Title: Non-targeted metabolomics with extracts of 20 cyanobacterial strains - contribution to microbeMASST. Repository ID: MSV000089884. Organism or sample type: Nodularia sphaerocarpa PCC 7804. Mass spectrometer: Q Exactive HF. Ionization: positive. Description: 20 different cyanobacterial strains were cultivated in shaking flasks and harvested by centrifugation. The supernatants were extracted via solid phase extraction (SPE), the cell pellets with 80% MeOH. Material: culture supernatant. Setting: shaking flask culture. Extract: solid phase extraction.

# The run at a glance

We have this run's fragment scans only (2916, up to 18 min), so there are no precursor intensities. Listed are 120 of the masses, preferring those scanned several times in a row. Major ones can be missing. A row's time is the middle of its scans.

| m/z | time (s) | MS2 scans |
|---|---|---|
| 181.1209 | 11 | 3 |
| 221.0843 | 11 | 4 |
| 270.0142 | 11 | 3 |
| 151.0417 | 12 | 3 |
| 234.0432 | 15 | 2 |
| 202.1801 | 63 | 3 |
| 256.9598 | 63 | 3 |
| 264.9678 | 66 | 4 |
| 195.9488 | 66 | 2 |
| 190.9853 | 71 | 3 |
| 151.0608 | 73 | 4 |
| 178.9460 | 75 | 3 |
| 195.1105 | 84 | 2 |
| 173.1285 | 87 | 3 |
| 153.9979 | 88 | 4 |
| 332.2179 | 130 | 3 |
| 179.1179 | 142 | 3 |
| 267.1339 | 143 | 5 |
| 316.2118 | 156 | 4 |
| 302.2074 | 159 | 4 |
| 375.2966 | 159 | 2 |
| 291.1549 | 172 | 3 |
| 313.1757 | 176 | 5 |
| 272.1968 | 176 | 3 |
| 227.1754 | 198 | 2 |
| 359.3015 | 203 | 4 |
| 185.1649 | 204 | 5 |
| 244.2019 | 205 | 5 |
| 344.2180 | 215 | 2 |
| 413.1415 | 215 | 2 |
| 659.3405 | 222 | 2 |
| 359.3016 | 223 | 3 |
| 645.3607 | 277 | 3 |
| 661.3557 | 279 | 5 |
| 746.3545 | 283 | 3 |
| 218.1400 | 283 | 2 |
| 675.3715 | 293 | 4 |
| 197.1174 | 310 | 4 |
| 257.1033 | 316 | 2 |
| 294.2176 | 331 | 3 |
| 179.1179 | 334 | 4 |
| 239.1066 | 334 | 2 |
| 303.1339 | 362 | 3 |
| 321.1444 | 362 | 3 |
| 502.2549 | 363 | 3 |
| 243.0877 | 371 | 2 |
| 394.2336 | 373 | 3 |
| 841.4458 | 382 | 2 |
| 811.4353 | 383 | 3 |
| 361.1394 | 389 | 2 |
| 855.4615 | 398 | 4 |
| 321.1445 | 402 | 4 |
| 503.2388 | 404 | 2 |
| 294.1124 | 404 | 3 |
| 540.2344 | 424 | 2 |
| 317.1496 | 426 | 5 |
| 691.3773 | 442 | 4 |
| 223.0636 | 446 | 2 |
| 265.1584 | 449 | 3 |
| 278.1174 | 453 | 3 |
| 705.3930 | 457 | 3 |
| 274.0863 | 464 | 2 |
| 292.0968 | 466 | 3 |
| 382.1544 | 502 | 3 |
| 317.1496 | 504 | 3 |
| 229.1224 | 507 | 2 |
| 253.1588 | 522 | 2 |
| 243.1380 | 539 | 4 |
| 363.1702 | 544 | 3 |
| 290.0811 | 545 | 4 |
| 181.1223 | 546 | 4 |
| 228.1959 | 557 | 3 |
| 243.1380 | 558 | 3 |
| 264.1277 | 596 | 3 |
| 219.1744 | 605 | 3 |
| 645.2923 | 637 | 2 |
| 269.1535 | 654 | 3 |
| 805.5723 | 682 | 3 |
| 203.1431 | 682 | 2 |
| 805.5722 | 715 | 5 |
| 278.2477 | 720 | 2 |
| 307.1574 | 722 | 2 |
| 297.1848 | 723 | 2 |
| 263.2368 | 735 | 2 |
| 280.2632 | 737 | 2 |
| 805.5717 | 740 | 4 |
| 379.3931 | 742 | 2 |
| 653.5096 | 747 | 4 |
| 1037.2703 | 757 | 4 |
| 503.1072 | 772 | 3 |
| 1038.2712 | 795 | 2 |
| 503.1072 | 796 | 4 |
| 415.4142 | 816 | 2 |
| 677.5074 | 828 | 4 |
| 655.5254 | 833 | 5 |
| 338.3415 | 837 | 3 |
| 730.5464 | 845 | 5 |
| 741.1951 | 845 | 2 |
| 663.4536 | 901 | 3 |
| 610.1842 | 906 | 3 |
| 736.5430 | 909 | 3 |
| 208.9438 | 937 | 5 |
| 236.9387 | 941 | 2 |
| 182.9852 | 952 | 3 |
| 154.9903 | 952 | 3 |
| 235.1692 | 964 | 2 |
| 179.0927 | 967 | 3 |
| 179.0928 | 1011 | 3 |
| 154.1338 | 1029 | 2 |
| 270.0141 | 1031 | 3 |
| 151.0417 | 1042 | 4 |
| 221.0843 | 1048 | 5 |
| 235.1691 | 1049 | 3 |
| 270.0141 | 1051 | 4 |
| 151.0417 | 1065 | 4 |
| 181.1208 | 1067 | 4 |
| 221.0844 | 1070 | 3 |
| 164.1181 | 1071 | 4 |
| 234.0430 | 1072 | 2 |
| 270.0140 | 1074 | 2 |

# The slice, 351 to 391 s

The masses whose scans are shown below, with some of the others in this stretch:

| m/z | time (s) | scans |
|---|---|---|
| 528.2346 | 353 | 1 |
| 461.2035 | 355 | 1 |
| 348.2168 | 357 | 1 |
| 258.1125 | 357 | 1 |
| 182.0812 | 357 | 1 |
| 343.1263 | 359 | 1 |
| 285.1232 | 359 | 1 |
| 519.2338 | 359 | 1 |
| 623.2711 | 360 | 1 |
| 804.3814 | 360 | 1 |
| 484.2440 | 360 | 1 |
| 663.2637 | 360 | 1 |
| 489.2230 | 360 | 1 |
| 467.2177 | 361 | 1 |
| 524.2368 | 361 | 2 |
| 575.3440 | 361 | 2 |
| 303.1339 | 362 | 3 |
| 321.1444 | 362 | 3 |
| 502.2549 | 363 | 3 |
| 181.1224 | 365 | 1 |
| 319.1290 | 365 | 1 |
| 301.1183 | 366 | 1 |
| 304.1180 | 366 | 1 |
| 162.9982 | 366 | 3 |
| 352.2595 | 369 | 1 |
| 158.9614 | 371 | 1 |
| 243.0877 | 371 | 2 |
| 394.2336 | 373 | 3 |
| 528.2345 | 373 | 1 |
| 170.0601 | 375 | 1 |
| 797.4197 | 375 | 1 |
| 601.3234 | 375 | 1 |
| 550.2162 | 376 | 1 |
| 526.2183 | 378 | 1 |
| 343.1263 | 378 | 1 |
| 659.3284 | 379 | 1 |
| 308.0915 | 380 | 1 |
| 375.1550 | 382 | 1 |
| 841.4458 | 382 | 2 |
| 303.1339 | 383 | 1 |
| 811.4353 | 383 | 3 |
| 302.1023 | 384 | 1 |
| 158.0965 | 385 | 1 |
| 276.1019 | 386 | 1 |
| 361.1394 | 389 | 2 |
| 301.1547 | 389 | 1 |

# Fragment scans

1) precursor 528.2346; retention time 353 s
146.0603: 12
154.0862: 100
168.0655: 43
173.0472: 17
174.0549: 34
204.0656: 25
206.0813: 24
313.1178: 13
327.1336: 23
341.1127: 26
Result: Fragments with one fitting formula: 168.0655 C8H10NO3+, 154.0862 C8H12NO2+. No confident formula. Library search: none.

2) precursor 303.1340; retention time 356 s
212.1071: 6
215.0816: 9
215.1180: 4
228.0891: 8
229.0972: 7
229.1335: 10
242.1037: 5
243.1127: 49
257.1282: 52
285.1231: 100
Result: Ion formula C16H19N2O4+; adduct and structure open. (p = 1.00).
Peak formulas, by exact mass: 285.1231 C16H17N2O3+ loss of H2O | 257.1282 C15H17N2O2+ loss of CH2O2 | 243.1127 C14H15N2O2+ loss of C2H4O2 | 229.1335 C14H17N2O+ loss of C2H2O3 | 229.0972 C13H13N2O2+ loss of C3H6O2 | 215.1180 C13H15N2O+ loss of C3H4O3 | 215.0816 C12H11N2O2+ loss of C4H8O2 | 212.1071 C14H14NO+ loss of C2H5NO3

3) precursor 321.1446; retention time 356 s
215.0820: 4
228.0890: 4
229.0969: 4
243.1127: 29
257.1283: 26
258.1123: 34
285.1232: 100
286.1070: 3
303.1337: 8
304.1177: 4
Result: Likely formula C16H20N2O5 ([M+H]+, ion C16H21N2O5+). (p = 0.89).
Peak formulas, by exact mass: 303.1337 C16H19N2O4+ loss of H2O | 285.1232 C16H17N2O3+ loss of 2 H2O | 258.1123 C15H16NO3+ loss of CH5NO2 | 257.1283 C15H17N2O2+ loss of CH2O2 + H2O | 243.1127 C14H15N2O2+ loss of C2H6O3 | 215.0820 C12H11N2O2+

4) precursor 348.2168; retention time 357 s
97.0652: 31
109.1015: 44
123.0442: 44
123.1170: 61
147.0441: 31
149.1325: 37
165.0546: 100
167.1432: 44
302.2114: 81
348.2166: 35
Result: Ion formula C20H30NO4+; adduct and structure open. (p = 0.99).
Peak formulas, by exact mass: 348.2166 C20H30NO4+ precursor | 302.2114 C19H28NO2+ loss of CH2O2 | 167.1432 C11H19O+ | 165.0546 C9H9O3+ | 149.1325 C11H17+ | 147.0441 C9H7O2+ | 123.1170 C9H15+ | 123.0442 C7H7O2+ | 109.1015 C8H13+ | 97.0652 C6H9O+

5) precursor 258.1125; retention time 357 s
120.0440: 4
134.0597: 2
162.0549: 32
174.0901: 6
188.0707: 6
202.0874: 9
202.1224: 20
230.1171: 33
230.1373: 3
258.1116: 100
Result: Ion formula C15H16NO3+; adduct and structure open. (p = 1.00).
Peak formulas, by exact mass: 258.1116 C15H16NO3+ precursor | 202.1224 C13H16NO+ loss of C2O2 | 202.0874 C12H12NO2+ loss of C3H4O | 188.0707 C11H10NO2+ loss of C4H6O | 162.0549 C9H8NO2+ loss of C6H8O | 134.0597 C8H8NO+ | 120.0440 C7H6NO+

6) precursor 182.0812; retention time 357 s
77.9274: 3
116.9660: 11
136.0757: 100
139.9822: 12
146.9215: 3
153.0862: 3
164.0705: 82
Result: Ion formula C9H12NO3+; adduct and structure open. (p = 1.00).
Peak formulas, by exact mass: 164.0705 C9H10NO2+ loss of H2O | 136.0757 C8H10NO+ loss of CH2O2

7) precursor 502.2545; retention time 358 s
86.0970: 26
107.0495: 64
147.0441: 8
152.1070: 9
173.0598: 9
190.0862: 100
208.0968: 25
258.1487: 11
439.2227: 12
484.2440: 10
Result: Ion formula C26H36N3O7+; adduct and structure open. Another ion of the same compound would help confirm this. (p = 0.93).
Peak formulas, by exact mass: 484.2440 C26H34N3O6+ loss of H2O | 439.2227 C25H31N2O5+ loss of CH5NO2 | 258.1487 C16H20NO2+ | 208.0968 C11H14NO3+ | 190.0862 C11H12NO2+ | 173.0598 C11H9O2+ | 152.1070 C9H14NO+ | 147.0441 C9H7O2+ | 107.0495 C7H7O+ | 86.0970 C5H12N+

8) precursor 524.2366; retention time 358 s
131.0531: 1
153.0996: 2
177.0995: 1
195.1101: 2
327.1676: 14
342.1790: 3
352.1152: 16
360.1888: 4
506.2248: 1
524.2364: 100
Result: Likely formula C26H35N3O7 ([M+Na]+, ion C26H35N3NaO7+). (p = 0.82).
Peak formulas, by exact mass: 524.2364 C26H35N3NaO7+ precursor | 360.1888 C16H28N2O7+• | 342.1790 C17H25N3NaO3+ | 327.1676 C17H24N2NaO3+ | 195.1101 C8H16N2NaO2+ | 177.0995 C8H14N2NaO+ | 153.0996 C6H14N2NaO+

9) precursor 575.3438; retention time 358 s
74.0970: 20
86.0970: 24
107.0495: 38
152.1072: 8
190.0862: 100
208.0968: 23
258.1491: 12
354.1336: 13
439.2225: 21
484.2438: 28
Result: Fragments with one fitting formula: 152.1072 C9H14NO+, 107.0495 C7H7O+, 86.0970 C5H12N+, 74.0970 C4H12N+. Possible markers: 86.0970 (leucine or isoleucine immonium). No confident formula. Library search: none.

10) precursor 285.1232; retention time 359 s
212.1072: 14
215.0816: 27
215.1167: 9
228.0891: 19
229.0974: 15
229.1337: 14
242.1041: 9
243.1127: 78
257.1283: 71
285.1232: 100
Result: Appears at about the same time as scan 3, and the two masses fit one molecule, C16H20N2O5, as [M+H]+ there and [M+H-2H2O]+ here. So this ion is probably C16H17N2O3+.
Peak formulas, by exact mass: 285.1232 C16H17N2O3+ precursor | 257.1283 C15H17N2O2+ loss of CO | 243.1127 C14H15N2O2+ loss of C2H2O | 229.1337 C14H17N2O+ loss of C2O2 | 229.0974 C13H13N2O2+ loss of C3H4O | 228.0891 C13H12N2O2+• | 215.0816 C12H11N2O2+ loss of C4H6O | 212.1072 C14H14NO+ loss of C2H3NO2

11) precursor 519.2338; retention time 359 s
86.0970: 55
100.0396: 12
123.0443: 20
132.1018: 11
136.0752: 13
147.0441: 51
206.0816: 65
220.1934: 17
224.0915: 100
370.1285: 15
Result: Tentative composition C26H35N2O9+. (p = 0.54).
Peak formulas, by exact mass: 370.1285 C20H20NO6+ | 224.0915 C11H14NO4+ | 220.1934 C14H24N2+• | 206.0816 C11H12NO3+ | 147.0441 C9H7O2+ | 136.0752 C8H10NO+ | 132.1018 C6H14NO2+ | 123.0443 C7H7O2+ | 100.0396 C4H6NO2+ | 86.0970 C5H12N+

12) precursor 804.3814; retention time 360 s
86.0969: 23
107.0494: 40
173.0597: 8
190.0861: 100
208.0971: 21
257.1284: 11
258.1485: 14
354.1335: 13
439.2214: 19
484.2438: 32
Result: Fragments with one fitting formula: 107.0494 C7H7O+, 86.0969 C5H12N+. Possible markers: 86.0969 (leucine or isoleucine immonium). No confident formula. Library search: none.

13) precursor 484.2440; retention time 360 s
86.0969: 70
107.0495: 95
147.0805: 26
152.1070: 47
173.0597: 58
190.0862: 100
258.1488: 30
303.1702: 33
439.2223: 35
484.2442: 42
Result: Likely formula C26H33N3O6 ([M+H]+, ion C26H34N3O6+). (p = 0.82).
Peak formulas, by exact mass: 484.2442 C26H34N3O6+ precursor | 439.2223 C25H31N2O5+ loss of CH3NO | 303.1702 C17H23N2O3+ | 258.1488 C16H20NO2+ | 190.0862 C11H12NO2+ | 173.0597 C11H9O2+ | 152.1070 C9H14NO+ | 147.0805 C10H11O+ | 107.0495 C7H7O+ | 86.0969 C5H12N+

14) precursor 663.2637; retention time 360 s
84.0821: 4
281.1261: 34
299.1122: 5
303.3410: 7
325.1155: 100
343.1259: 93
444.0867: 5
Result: Elutes with scan 3, and the two masses fit one molecule, C16H20N2O5, as [M+H]+ there and [2M+Na]+ here. So this ion is probably C32H40N4NaO10+.
Peak formulas, by exact mass: 343.1259 C13H19N4O7+ | 299.1122 C13H16N4NaO3+ | 281.1261 C15H18N2NaO2+

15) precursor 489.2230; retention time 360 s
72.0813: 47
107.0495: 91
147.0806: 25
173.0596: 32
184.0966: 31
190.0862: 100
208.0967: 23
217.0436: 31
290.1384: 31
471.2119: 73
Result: Tentative composition C25H33N2O8+. (p = 0.55).
Peak formulas, by exact mass: 290.1384 C16H20NO4+ | 208.0967 C11H14NO3+ | 190.0862 C11H12NO2+ | 184.0966 C9H14NO3+ | 173.0596 C11H9O2+ | 147.0806 C10H11O+ | 107.0495 C7H7O+ | 72.0813 C4H10N+

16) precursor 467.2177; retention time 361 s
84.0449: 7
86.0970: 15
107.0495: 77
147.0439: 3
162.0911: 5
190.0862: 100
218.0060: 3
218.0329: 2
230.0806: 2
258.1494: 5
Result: Comes out with scan 13, and the two masses fit one molecule, C26H33N3O6, as [M+H]+ there and [M+H-NH3]+ here. That would make the ion C26H31N2O6+.
Peak formulas, by exact mass: 258.1494 C16H20NO2+ | 190.0862 C11H12NO2+ | 162.0911 C10H12NO+ | 107.0495 C7H7O+ | 86.0970 C5H12N+ | 84.0449 C4H6NO+

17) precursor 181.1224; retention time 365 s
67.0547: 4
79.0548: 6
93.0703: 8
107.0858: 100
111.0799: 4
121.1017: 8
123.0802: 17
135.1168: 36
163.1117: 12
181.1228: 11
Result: Likely formula C11H16O2 ([M+H]+, ion C11H17O2+). (p = 0.97).
Peak formulas, by exact mass: 181.1228 C11H17O2+ precursor | 163.1117 C11H15O+ loss of H2O | 135.1168 C10H15+ loss of CH2O2 | 123.0802 C8H11O+ loss of C3H6O | 121.1017 C9H13+ loss of C2H4O2 | 107.0858 C8H11+ loss of C3H6O2 | 93.0703 C7H9+ loss of C4H8O2 | 79.0548 C6H7+
Candidates for C11H16O2 [M+H]+, with the chance of each: Dihydroactinidiolide, CC1(C)CCCC2(C)OC(=O)C=C12 (7%) | 1-methyl-4-oxatricyclo[4.3.1.13,8]undecan-5-one, CC12CC3CC(C1)OC(=O)C(C3)C2 (4%) | Myrtenyl formate, CC1(C)C2CC=C(COC=O)C1C2 (3%) | none of these (86%)

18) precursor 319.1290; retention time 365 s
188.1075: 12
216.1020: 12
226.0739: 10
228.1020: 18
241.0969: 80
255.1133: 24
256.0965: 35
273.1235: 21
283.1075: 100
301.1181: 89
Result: Likely formula C16H18N2O5 ([M+H]+, ion C16H19N2O5+). (p = 0.96).
Peak formulas, by exact mass: 301.1181 C16H17N2O4+ loss of H2O | 283.1075 C16H15N2O3+ loss of 2 H2O | 273.1235 C15H17N2O3+ loss of CH2O2 | 256.0965 C15H14NO3+ loss of CH5NO2 | 255.1133 C15H15N2O2+ loss of CH2O2 + H2O | 241.0969 C14H13N2O2+ loss of C2H6O3 | 228.1020 C14H14NO2+ loss of C2H5NO3 | 226.0739 C13H10N2O2+• | 216.1020 C13H14NO2+ | 188.1075 C12H14NO+

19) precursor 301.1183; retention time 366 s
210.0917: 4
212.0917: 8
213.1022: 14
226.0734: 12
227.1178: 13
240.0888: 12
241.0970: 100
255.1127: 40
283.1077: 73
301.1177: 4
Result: Comes out with scan 18, and the two masses fit one molecule, C16H18N2O5, as [M+H]+ there and [M+H-H2O]+ here. So this ion is probably C16H17N2O4+.
Peak formulas, by exact mass: 301.1177 C16H17N2O4+ precursor | 283.1077 C16H15N2O3+ loss of H2O | 255.1127 C15H15N2O2+ loss of CH2O2 | 241.0970 C14H13N2O2+ loss of C2H4O2 | 227.1178 C14H15N2O+ loss of C2H2O3 | 226.0734 C13H10N2O2+• | 213.1022 C13H13N2O+ loss of C3H4O3 | 212.0917 C10H14NO4+ loss of C6H3N | 210.0917 C14H12NO+ loss of C2H5NO3

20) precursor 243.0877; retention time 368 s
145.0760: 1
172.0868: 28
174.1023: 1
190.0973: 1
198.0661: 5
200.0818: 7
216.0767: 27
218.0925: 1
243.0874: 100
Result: lumichrome, C12H10N4O2, [M+H]+, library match (level 2). SMILES Cc1cc2nc3nc(O)nc(O)c3nc2cc1C.
Peak formulas, by exact mass: 243.0874 C12H11N4O2+ precursor | 216.0767 C11H10N3O2+ loss of HCN | 200.0818 C11H10N3O+ loss of HNCO | 198.0661 C11H8N3O+ loss of CH3NO | 172.0868 C10H10N3+ loss of C2HNO2

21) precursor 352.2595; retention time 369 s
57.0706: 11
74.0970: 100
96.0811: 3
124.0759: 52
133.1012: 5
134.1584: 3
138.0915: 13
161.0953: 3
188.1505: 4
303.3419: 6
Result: Likely formula C19H33N3O3 ([M+H]+, ion C19H34N3O3+). (p = 0.71).
Peak formulas, by exact mass: 138.0915 C8H12NO+ | 133.1012 C10H13+ | 124.0759 C7H10NO+ | 74.0970 C4H12N+ | 57.0706 C4H9+

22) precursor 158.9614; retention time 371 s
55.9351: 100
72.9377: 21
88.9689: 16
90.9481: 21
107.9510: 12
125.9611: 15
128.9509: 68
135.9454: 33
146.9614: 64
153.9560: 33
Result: Reads as salt cluster ion. (p = 0.80)

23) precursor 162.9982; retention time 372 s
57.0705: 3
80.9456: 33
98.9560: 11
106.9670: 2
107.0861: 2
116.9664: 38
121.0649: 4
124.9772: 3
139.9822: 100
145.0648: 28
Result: Reads as inorganic or metal-containing ion. (p = 0.80)

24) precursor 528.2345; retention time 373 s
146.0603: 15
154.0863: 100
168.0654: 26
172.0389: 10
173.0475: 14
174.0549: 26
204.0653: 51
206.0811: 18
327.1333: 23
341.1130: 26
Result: Fragments with one fitting formula: 154.0863 C8H12NO2+. No confident formula. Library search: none.

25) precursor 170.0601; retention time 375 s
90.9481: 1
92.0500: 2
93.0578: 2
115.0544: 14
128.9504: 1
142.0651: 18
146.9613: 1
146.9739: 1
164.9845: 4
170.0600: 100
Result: Ion formula C11H8NO+; adduct and structure open. (p = 1.00).
Peak formulas, by exact mass: 170.0600 C11H8NO+ precursor | 142.0651 C10H8N+ loss of CO | 115.0544 C9H7+ loss of C2HNO

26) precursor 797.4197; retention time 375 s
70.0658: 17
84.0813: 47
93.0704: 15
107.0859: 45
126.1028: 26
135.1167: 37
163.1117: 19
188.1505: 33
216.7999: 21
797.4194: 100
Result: Fragments with one fitting formula: 163.1117 C11H15O+, 135.1167 C10H15+, 126.1028 C6H12N3+, 107.0859 C8H11+, 93.0704 C7H9+, 84.0813 C5H10N+, 70.0658 C4H8N+. Possible markers: 84.0813 (lysine or pipecolate immonium), 70.0658 (proline immonium). No confident formula. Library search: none.

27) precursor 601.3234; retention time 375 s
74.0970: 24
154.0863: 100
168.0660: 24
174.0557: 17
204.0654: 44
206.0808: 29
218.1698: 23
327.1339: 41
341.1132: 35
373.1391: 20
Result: Fragments with one fitting formula: 168.0660 C8H10NO3+, 154.0863 C8H12NO2+, 74.0970 C4H12N+. Ranked ion formulas (unconfirmed): C31H45N4O8+ 0.09. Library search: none.

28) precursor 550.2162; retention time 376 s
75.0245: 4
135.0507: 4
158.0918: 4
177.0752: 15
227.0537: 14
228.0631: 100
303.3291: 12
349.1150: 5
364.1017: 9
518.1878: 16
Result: Ion C26H29FN9O2S+; neutral C26H28FN9O2S, RDBE 17; structure open.
Peak formulas, by exact mass: 518.1878 C25H25FN9OS+ loss of CH4O | 228.0631 C9H6N7O+ | 177.0752 C8H14FOS+ | 75.0245 C3H4FO+

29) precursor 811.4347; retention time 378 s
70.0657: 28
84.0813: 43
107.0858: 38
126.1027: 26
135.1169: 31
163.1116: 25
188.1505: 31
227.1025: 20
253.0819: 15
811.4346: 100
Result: Fragments with one fitting formula: 163.1116 C11H15O+, 135.1169 C10H15+, 126.1027 C6H12N3+, 107.0858 C8H11+, 84.0813 C5H10N+, 70.0657 C4H8N+. Possible markers: 84.0813 (lysine or pipecolate immonium), 70.0657 (proline immonium). No confident formula. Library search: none.

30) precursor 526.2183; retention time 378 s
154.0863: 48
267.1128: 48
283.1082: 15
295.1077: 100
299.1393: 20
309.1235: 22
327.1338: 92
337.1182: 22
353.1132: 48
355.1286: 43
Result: Ranked ion formulas (unconfirmed): C27H32N3O8+ 0.69. The first would be C27H31N3O8 as [M+H]+. Under C27H32N3O8+: peaks explained: 355.1286 C19H19N2O5+, 353.1132 C19H17N2O5+, 337.1182 C19H17N2O4+, 327.1338 C18H19N2O4+, 309.1235 C18H17N2O3+, 299.1393 C17H19N2O3+, 295.1077 C17H15N2O3+, 283.1082 C16H15N2O3+, 267.1128 C16H15N2O2+, 154.0863 C8H12NO2+. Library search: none.

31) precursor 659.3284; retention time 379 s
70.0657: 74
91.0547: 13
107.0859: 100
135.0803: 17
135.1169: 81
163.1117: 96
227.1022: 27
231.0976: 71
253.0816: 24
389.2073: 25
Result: Fragments with one fitting formula: 163.1117 C11H15O+, 135.1169 C10H15+, 135.0803 C9H11O+, 107.0859 C8H11+, 91.0547 C7H7+, 70.0657 C4H8N+. Possible markers: 70.0657 (proline immonium). No confident formula. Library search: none.

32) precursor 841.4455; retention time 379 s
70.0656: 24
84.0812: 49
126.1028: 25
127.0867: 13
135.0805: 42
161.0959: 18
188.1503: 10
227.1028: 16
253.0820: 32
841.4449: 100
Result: Fragments with one fitting formula: 135.0805 C9H11O+, 127.0867 C6H11N2O+, 126.1028 C6H12N3+, 84.0812 C5H10N+, 70.0656 C4H8N+. Possible markers: 84.0812 (lysine or pipecolate immonium), 70.0656 (proline immonium). No confident formula. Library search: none.

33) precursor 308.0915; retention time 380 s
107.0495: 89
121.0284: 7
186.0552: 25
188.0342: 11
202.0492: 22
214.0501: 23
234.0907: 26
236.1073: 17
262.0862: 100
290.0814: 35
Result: Likely formula C18H13NO4 ([M+H]+, ion C18H14NO4+). (p = 0.76).
Peak formulas, by exact mass: 290.0814 C18H12NO3+ loss of H2O | 262.0862 C17H12NO2+ loss of CH2O2 | 236.1073 C16H14NO+ loss of C2O3 | 214.0501 C12H8NO3+ loss of C6H6O | 188.0342 C10H6NO3+ | 186.0552 C11H8NO2+ | 121.0284 C7H5O2+ | 107.0495 C7H7O+

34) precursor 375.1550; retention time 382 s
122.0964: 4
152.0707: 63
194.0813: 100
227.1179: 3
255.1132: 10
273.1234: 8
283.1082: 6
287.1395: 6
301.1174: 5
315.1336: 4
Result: Likely formula C19H22N2O6 ([M+H]+, ion C19H23N2O6+). (p = 0.79).
Peak formulas, by exact mass: 287.1395 C16H19N2O3+ loss of C3H4O3 | 283.1082 C16H15N2O3+ loss of C3H8O3 | 273.1234 C15H17N2O3+ | 255.1132 C15H15N2O2+ | 194.0813 C10H12NO3+ | 152.0707 C8H10NO2+ | 122.0964 C8H12N+
Candidates for C19H22N2O6 [M+H]+, with the chance of each: Cc1c(C=O)[nH]c(Cc2[nH]c(C=O)c(C)c2CCC(=O)O)c1CCC(=O)O (46%) | Cc1c(Cc2[nH]c(C=O)c(CCC(=O)O)c2C)[nH]c(C=O)c1CCC(=O)O (in silico) (3%) | none of these (51%)

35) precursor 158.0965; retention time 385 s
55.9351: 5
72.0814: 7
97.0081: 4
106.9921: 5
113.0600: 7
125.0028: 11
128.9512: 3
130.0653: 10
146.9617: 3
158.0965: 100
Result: Mass differences fit C2H4 to 130.0653. Fragments with one fitting formula: 130.0653 C9H8N+. Possible markers: 130.0653 (indole methylene). No confident formula. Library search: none.

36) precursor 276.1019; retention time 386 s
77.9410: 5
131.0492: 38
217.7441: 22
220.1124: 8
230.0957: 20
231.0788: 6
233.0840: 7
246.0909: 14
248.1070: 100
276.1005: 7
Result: Ion formula C18H14NO2+; adduct and structure open. (p = 0.99).
Peak formulas, by exact mass: 276.1005 C18H14NO2+ precursor | 248.1070 C17H14NO+ loss of CO | 246.0909 C17H12NO+ loss of CH2O | 220.1124 C16H14N+ loss of C2O2 | 131.0492 C9H7O+

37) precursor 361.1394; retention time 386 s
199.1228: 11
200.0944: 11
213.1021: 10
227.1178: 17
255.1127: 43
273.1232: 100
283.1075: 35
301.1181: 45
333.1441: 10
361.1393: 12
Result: Likely formula C18H20N2O6 ([M+H]+, ion C18H21N2O6+). (p = 0.96).
Peak formulas, by exact mass: 361.1393 C18H21N2O6+ precursor | 301.1181 C16H17N2O4+ loss of C2H4O2 | 283.1075 C16H15N2O3+ loss of C2H6O3 | 273.1232 C15H17N2O3+ loss of C3H4O3 | 255.1127 C15H15N2O2+ | 227.1178 C14H15N2O+ | 213.1021 C13H13N2O+ | 200.0944 C12H12N2O+• | 199.1228 C13H15N2+
Candidates for C18H20N2O6 [M+H]+, with the chance of each: CC1=C(CCC(=O)O)C(=Cc2[nH]c(C=O)c(C)c2CCC(=O)O)NC1=O (in silico) (9%) | Cc1c(-c2[nH]c(C=O)c(CCC(=O)O)c2C)[nH]c(C=O)c1CCC(=O)O (in silico) (3%) | Cc1c(C=O)[nH]c(-c2[nH]c(C=O)c(C)c2CCC(=O)O)c1CCC(=O)O (in silico) (3%) | none of these (85%)

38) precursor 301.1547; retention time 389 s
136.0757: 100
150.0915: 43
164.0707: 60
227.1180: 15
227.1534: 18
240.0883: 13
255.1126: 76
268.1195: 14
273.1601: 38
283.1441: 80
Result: Tentative composition C17H21N2O3+. (p = 0.65).
Peak formulas, by exact mass: 283.1441 C17H19N2O2+ loss of H2O | 273.1601 C16H21N2O2+ loss of CO | 255.1126 C15H15N2O2+ loss of C2H6O | 227.1180 C14H15N2O+ loss of C3H6O2 | 164.0707 C9H10NO2+ | 150.0915 C9H12NO+ | 136.0757 C8H10NO+

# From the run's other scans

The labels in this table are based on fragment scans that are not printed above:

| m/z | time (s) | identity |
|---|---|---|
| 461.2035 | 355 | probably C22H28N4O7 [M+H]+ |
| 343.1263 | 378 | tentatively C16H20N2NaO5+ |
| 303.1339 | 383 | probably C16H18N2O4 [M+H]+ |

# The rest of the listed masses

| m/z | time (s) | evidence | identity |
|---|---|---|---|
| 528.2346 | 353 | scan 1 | unknown |
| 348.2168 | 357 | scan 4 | C20H30NO4+ |
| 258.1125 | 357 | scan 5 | C15H16NO3+ |
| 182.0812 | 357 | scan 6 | C9H12NO3+ |
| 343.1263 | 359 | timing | probably [M+Na]+ of the molecule that gives 321.1444 (C16H20N2O5) |
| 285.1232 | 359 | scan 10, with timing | probably [M+H-2H2O]+ of the molecule that gives 321.1444 (C16H20N2O5) |
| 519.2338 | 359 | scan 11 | tentatively C26H35N2O9+ |
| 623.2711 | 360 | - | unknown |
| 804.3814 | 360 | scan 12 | unknown |
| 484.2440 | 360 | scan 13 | probably C26H33N3O6 [M+H]+ |
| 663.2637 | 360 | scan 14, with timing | probably [2M+Na]+ of the molecule that gives 321.1444 (C16H20N2O5) |
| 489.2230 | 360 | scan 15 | tentatively C25H33N2O8+ |
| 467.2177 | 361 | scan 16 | tentatively C26H31N2O6+ |
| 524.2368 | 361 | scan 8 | probably C26H35N3O7 [M+Na]+ |
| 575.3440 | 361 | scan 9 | unknown |
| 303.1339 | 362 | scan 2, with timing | probably [M+H-H2O]+ of the molecule that gives 321.1444 (C16H20N2O5) |
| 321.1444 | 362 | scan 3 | probably C16H20N2O5 [M+H]+ |
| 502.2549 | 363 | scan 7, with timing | probably [M+H]+ of the molecule that gives 524.2368 (C26H35N3O7) |
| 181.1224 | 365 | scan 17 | probably C11H16O2 [M+H]+ |
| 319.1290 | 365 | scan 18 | probably C16H18N2O5 [M+H]+ |
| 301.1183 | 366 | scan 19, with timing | probably [M+H-H2O]+ of the molecule that gives 319.1290 (C16H18N2O5) |
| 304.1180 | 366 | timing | probably [M+H-NH3]+ of the molecule that gives 321.1444 (C16H20N2O5) |
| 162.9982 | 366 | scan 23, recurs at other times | probably an inorganic or metal-containing ion (perhaps background, or a peak's tail) |
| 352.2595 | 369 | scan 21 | probably C19H33N3O3 [M+H]+ |
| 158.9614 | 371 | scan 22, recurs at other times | probably a salt cluster ion (perhaps background, or a peak's tail) |
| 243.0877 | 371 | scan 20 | putatively lumichrome, C12H10N4O2 [M+H]+ |
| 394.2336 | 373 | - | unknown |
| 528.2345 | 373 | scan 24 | unknown |
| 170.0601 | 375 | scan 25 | C11H8NO+ |
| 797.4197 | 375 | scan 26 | unknown |
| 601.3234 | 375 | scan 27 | unknown |
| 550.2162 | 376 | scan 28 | C26H29FN9O2S+ |
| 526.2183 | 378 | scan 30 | unknown |
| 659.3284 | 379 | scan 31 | unknown |
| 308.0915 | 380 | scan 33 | probably C18H13NO4 [M+H]+ |
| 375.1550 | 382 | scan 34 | probably C19H22N2O6 [M+H]+ |
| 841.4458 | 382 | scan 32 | unknown |
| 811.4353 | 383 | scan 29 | unknown |
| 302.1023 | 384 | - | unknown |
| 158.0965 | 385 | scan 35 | unknown |
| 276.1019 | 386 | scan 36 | C18H14NO2+ |
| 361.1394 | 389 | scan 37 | probably C18H20N2O6 [M+H]+ |
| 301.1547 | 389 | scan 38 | tentatively C17H21N2O3+ |

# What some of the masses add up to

- At 361 s, 2 masses probably come from one molecule, C26H35N3O7: 524.2368 [M+Na]+ and 502.2549 [M+H]+.
- At 362 s, 6 masses probably come from one molecule, C16H20N2O5: 321.1444 [M+H]+, 343.1263 [M+Na]+, 303.1339 [M+H-H2O]+, 285.1232 [M+H-2H2O]+, 663.2637 [2M+Na]+ and 304.1180 [M+H-NH3]+.
- At 365 s, 2 masses probably come from one molecule, C16H18N2O5: 319.1290 [M+H]+ and 301.1183 [M+H-H2O]+.